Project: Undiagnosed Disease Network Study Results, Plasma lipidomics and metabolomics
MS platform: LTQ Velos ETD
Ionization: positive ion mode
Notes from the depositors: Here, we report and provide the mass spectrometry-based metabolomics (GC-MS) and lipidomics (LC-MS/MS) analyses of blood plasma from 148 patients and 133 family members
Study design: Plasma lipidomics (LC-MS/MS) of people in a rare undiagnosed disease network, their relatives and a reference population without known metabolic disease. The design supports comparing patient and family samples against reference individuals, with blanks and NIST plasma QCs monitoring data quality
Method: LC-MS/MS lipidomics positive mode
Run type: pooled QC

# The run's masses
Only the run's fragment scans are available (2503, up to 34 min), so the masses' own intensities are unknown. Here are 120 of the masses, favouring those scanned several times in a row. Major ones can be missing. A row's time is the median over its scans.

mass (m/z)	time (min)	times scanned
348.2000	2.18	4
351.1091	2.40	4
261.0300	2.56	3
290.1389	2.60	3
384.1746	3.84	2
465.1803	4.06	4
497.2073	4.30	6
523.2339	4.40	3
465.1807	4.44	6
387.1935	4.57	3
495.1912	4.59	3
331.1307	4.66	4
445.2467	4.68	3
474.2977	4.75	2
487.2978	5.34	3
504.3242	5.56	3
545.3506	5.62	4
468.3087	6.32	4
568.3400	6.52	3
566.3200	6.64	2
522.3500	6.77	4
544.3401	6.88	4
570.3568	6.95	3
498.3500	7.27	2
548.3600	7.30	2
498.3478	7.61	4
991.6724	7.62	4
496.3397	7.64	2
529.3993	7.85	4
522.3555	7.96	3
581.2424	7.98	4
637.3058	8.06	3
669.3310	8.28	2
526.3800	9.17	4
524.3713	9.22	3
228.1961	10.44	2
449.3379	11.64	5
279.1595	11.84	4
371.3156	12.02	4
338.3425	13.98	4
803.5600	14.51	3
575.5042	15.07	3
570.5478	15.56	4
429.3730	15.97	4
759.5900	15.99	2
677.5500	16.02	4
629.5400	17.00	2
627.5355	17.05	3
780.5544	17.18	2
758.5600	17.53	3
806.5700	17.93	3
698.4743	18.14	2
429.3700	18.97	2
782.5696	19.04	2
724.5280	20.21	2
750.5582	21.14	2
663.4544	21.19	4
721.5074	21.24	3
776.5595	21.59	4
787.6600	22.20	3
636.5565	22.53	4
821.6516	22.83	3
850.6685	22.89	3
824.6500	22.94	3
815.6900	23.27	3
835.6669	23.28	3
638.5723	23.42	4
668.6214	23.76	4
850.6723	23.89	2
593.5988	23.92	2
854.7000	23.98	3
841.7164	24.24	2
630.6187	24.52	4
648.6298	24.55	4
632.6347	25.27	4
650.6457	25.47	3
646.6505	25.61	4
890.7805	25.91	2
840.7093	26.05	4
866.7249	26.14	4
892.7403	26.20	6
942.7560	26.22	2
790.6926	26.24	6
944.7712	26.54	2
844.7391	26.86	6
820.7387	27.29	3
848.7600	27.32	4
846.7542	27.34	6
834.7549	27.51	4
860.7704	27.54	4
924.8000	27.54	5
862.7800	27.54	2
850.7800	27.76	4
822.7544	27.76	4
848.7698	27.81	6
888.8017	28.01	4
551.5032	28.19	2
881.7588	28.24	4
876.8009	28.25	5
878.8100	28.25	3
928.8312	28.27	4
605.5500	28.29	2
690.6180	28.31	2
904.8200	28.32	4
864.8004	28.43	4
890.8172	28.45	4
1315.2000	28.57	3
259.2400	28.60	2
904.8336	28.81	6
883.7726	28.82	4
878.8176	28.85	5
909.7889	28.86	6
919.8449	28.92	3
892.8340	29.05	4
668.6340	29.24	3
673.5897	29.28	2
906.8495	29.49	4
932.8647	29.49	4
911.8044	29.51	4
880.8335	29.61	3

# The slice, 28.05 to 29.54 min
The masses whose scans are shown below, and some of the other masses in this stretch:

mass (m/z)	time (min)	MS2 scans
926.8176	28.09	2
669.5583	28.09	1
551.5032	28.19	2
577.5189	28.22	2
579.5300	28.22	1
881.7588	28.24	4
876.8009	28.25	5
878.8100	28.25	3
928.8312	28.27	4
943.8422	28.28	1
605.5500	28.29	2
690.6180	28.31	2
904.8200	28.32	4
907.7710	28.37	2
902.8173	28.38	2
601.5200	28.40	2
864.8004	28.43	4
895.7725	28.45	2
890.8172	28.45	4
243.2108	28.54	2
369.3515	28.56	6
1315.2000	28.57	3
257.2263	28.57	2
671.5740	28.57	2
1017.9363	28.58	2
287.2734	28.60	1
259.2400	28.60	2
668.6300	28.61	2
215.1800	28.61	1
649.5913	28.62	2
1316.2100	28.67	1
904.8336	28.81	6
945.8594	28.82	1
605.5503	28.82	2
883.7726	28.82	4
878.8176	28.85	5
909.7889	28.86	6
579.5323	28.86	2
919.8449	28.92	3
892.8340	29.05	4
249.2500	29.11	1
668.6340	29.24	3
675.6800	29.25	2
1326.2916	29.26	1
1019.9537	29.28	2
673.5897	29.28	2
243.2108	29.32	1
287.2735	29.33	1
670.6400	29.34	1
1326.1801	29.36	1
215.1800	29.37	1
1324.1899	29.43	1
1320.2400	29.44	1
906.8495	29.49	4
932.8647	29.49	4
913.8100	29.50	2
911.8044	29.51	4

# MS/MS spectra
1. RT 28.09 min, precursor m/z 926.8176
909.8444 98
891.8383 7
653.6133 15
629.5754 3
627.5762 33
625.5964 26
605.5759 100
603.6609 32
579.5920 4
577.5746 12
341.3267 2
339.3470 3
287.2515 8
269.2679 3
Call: Best ion formula, uncertain: C59H108NO6+.

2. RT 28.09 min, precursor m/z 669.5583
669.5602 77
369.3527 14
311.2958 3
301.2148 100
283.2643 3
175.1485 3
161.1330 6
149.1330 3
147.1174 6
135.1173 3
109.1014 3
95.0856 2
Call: Tentatively the lipid CE 18:3 (C45H74O2, [M+Na]+). Estimated probability 0.55.
Annotated peaks: 147.1174 = C11H15+; 161.1330 = C12H17+; 301.2148 = C18H30NaO2+; 369.3527 = C27H45+; 669.5602 = C45H74NaO2+ (precursor)

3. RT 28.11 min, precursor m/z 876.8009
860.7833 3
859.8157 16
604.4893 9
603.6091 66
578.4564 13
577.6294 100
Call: Best ion formula, uncertain: C55H106NO6+.
Annotated peaks: 577.6294 = C40H81O+; 578.4564 = C35H62O6+•; 603.6091 = C41H79O2+

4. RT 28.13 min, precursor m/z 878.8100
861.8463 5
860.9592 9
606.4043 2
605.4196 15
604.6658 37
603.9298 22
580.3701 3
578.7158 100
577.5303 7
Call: Best ion formula, uncertain: C55H106NO6+. The selected precursor is its M+2 isotope peak.

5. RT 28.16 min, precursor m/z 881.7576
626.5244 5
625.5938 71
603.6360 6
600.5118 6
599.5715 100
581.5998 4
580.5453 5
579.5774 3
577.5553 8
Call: Best ion formula, uncertain: C55H102NaO6+.
Annotated peaks: 599.5715 = C39H76NaO2+

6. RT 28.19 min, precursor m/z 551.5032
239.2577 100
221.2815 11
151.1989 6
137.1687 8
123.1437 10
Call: Best ion formula, uncertain: C35H67O4+.

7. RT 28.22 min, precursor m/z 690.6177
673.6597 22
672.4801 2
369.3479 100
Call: Best ion formula, uncertain: C47H80NO2+.

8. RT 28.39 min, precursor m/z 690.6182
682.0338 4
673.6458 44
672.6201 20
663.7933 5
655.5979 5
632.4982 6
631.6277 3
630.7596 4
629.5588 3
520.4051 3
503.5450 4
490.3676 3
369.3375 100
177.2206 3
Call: Best ion formula, uncertain: C47H80NO2+. This scan alone may not settle the call. Estimated probability 0.75.
Annotated peaks: 369.3375 = C26H43N+•

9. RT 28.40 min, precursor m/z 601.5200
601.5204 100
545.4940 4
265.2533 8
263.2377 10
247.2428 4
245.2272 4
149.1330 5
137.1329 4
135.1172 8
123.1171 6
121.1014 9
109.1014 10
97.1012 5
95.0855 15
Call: Likely formula C39H70O5 ([M+H-H2O]+, ion C39H69O4+). Estimated probability 0.85.
Annotated peaks: 95.0855 = C7H11+; 97.1012 = C7H13+; 109.1014 = C8H13+; 121.1014 = C9H13+; 123.1171 = C9H15+; 135.1172 = C10H15+; 137.1329 = C10H17+; 149.1330 = C11H17+; 245.2272 = C18H29+; 247.2428 = C18H31+; 263.2377 = C18H31O+; 265.2533 = C18H33O+; 545.4940 = C36H65O3+ (loss of C3H4O); 601.5204 = C39H69O4+ (precursor)

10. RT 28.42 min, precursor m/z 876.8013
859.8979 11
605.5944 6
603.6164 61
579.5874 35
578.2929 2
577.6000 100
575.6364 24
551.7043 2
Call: Best ion formula, uncertain: C55H106NO6+. This scan alone may not settle the call.

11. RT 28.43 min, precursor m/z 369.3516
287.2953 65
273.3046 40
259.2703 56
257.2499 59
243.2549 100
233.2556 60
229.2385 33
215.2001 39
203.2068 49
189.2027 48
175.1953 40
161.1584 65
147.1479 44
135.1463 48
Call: Best ion formula, uncertain: C27H45+. This scan alone may not settle the call. Much of the strong signal is not assigned to this ion.

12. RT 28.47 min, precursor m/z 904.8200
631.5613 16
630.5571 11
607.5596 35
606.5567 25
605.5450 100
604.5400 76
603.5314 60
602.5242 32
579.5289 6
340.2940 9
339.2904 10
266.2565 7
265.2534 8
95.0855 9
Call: Best ion formula, uncertain: C57H108NO6+. The selected precursor is its M+2 isotope peak.

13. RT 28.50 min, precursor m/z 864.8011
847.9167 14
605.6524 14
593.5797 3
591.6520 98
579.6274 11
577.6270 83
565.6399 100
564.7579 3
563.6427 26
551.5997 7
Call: Best ion formula, uncertain: C54H106NO6+. This scan alone may not settle the call.

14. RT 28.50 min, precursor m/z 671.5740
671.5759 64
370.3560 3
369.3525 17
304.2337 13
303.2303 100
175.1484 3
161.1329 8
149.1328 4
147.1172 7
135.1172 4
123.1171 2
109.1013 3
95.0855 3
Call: Tentatively the lipid CE 18:2 (C45H76O2, [M+Na]+). Estimated probability 0.57.
Annotated peaks: 135.1172 = C10H15+; 147.1172 = C11H15+; 161.1329 = C12H17+; 303.2303 = C18H32NaO2+; 369.3525 = C27H45+; 671.5759 = C45H76NaO2+ (precursor)

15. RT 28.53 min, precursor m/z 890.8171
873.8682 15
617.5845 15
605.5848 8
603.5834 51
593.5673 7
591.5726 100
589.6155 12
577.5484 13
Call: Likely formula C56H104O6 ([M+NH4]+, ion C56H108NO6+). This scan alone may not settle the call. Estimated probability 0.73.
Annotated peaks: 591.5726 = C39H75O3+; 605.5848 = C40H77O3+; 617.5845 = C41H77O3+

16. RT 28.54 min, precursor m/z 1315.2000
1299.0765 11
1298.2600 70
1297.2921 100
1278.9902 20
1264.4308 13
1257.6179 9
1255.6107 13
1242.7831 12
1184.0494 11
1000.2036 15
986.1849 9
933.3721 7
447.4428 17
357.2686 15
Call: Composition C90H156NO4+; not identified further. This ion alone may not settle the call.

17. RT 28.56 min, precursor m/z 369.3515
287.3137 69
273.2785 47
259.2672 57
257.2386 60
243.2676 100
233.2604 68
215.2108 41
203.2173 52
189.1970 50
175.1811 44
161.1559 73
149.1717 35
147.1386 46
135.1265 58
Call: Best ion formula, uncertain: C27H45+. This scan alone may not settle the call. Much of the strong signal is not assigned to this ion.

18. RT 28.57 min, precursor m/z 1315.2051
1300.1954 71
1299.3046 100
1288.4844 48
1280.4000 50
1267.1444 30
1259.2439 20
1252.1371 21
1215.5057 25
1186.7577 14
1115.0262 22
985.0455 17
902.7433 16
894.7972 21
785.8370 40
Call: Best ion formula, uncertain: C90H156NO4+. This ion alone may not settle the call. Much of the strong signal is not assigned to this ion.

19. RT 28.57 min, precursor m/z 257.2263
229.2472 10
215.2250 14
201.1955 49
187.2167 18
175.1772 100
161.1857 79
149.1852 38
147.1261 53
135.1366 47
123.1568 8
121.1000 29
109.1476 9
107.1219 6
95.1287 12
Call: Composition C19H29+; not identified further. This scan alone may not settle the call. Much of the strong signal is not assigned to this ion.

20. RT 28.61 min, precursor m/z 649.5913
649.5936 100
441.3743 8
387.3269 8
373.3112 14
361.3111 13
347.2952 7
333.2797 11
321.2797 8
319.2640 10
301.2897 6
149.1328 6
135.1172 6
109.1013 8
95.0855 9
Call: Appears at about the same time as scan 14, and together they fit one molecule, C45H76O2, as [M+Na]+ there and [M+H]+ here. Tentatively the lipid CE 18:2 (C45H76O2, [M+H]+). Estimated probability 0.51.
Annotated peaks: 95.0855 = C7H11+; 109.1013 = C8H13+; 135.1172 = C10H15+; 149.1328 = C11H17+; 301.2897 = C22H37+; 319.2640 = C21H35O2+; 321.2797 = C21H37O2+; 333.2797 = C22H37O2+; 347.2952 = C23H39O2+; 361.3111 = C24H41O2+; 373.3112 = C25H41O2+; 387.3269 = C26H43O2+; 441.3743 = C30H49O2+; 649.5936 = C45H77O2+ (precursor)

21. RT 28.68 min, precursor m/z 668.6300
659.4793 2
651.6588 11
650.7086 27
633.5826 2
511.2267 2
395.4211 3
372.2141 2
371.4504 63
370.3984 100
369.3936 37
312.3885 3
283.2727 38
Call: Best ion formula, uncertain: C45H82NO2+. This scan alone may not settle the call.

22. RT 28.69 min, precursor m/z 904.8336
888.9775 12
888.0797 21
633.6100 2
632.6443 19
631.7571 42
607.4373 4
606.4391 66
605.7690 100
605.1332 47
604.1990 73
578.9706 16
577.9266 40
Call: Best ion formula, uncertain: C57H110NO6+. Much of the strong signal is not assigned to this ion.

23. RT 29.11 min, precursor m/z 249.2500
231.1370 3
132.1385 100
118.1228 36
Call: Not annotated.

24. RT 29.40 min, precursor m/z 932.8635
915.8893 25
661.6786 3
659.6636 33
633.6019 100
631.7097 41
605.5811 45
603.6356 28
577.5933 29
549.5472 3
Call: Best ion formula, uncertain: C59H114NO6+.

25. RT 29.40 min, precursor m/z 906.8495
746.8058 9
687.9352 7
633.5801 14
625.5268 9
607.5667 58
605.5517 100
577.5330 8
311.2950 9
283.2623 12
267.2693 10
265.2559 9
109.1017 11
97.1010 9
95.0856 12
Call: [M+NH4]+ of TG 54:1, C57H108O6 (rule-based lipid annotation).
Annotated peaks: 95.0856 = C7H11+; 97.1010 = C7H13+; 109.1017 = C8H13+; 267.2693 = C18H35O+; 283.2623 = C18H35O2+; 311.2950 = C20H39O2+; 605.5517 = C39H73O4+; 607.5667 = C39H75O4+; 633.5801 = C41H77O4+

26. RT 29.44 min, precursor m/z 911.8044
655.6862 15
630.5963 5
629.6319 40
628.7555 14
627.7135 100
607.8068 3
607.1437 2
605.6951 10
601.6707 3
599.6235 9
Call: Comes out with scan 25, and together they fit one molecule, C57H108O6, as [M+NH4]+ there and [M+Na]+ here. So this ion is probably C57H108NaO6+.

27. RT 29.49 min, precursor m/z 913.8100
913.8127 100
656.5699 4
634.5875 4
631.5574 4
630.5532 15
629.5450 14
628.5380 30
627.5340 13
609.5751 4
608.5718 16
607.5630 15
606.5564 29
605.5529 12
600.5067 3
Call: Unassigned.

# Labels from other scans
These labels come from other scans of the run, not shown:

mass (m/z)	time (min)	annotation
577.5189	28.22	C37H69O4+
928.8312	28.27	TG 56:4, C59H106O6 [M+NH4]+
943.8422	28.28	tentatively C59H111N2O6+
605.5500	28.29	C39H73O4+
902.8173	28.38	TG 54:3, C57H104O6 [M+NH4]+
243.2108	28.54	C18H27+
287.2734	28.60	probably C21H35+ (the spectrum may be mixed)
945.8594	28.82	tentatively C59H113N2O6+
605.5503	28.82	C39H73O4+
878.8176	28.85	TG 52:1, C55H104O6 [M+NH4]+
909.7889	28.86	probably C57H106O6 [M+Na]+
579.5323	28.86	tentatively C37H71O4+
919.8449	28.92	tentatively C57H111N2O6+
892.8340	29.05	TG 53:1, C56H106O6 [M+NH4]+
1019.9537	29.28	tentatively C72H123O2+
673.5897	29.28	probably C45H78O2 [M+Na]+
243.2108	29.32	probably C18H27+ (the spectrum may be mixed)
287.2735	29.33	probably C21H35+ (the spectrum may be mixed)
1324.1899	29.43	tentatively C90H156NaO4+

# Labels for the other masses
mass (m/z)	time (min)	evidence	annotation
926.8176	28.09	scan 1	tentatively C59H108NO6+
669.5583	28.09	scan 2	tentatively CE 18:3, C45H74O2 [M+Na]+
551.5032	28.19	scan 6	tentatively C35H67O4+
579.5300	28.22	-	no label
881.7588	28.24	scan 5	tentatively C55H102NaO6+
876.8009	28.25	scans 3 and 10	tentatively C55H106NO6+
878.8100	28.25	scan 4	perhaps an isotope peak of C55H106NO6+
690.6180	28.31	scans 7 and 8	tentatively C47H80NO2+
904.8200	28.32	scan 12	perhaps an isotope peak of C57H108NO6+
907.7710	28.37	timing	probably [M+Na]+ of the molecule that gives 902.8173 (TG 54:3)
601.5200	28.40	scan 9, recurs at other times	probably C39H70O5 [M+H-H2O]+ (perhaps background, or a peak's tail)
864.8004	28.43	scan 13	tentatively C54H106NO6+
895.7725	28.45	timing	probably [M+Na]+ of the molecule that gives 890.8172 (C56H104O6)
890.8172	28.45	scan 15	probably C56H104O6 [M+NH4]+
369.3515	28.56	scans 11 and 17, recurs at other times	tentatively C27H45+ (the spectrum may be mixed) (perhaps background, or a peak's tail)
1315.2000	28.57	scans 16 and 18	probably C90H156NO4+
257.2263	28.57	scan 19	probably C19H29+ (the spectrum may be mixed)
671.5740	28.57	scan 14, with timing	probably [M+Na]+ of the molecule that gives 649.5913 (tentatively CE 18:2)
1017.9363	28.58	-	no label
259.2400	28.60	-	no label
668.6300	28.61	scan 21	tentatively C45H82NO2+
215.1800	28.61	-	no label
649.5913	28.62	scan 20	tentatively CE 18:2, C45H76O2 [M+H]+
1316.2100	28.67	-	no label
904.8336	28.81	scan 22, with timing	probably [M+NH4]+ of the molecule that gives 909.7889 (C57H106O6)
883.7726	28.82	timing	probably [M+Na]+ of the molecule that gives 878.8176 (TG 52:1)
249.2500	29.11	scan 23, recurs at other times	no label (perhaps background, or a peak's tail)
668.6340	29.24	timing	probably [M+NH4]+ of the molecule that gives 673.5897 (C45H78O2)
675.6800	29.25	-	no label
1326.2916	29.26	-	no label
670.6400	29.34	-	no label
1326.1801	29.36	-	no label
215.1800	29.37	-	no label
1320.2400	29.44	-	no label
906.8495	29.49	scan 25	TG 54:1, C57H108O6 [M+NH4]+
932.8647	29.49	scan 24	tentatively C59H114NO6+
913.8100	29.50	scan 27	no label
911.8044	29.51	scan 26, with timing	probably [M+Na]+ of the molecule that gives 906.8495 (TG 54:1)

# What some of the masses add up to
- At 28.38 min, 2 masses probably come from one molecule, TG 54:3 (C57H104O6): 902.8173 [M+NH4]+ and 907.7710 [M+Na]+.
- At 28.45 min, 2 masses probably come from one molecule, C56H104O6: 890.8172 [M+NH4]+ and 895.7725 [M+Na]+.
- At 28.62 min, 2 masses probably come from one molecule, tentatively CE 18:2 (C45H76O2): 649.5913 [M+H]+ and 671.5740 [M+Na]+.
- At 28.85 min, 2 masses probably come from one molecule, TG 52:1 (C55H104O6): 878.8176 [M+NH4]+ and 883.7726 [M+Na]+.
- At 28.86 min, 2 masses probably come from one molecule, C57H106O6: 909.7889 [M+Na]+ and 904.8336 [M+NH4]+.
- At 29.28 min, 2 masses probably come from one molecule, C45H78O2: 673.5897 [M+Na]+ and 668.6340 [M+NH4]+.
- At 29.49 min, 2 masses probably come from one molecule, TG 54:1 (C57H108O6): 906.8495 [M+NH4]+ and 911.8044 [M+Na]+.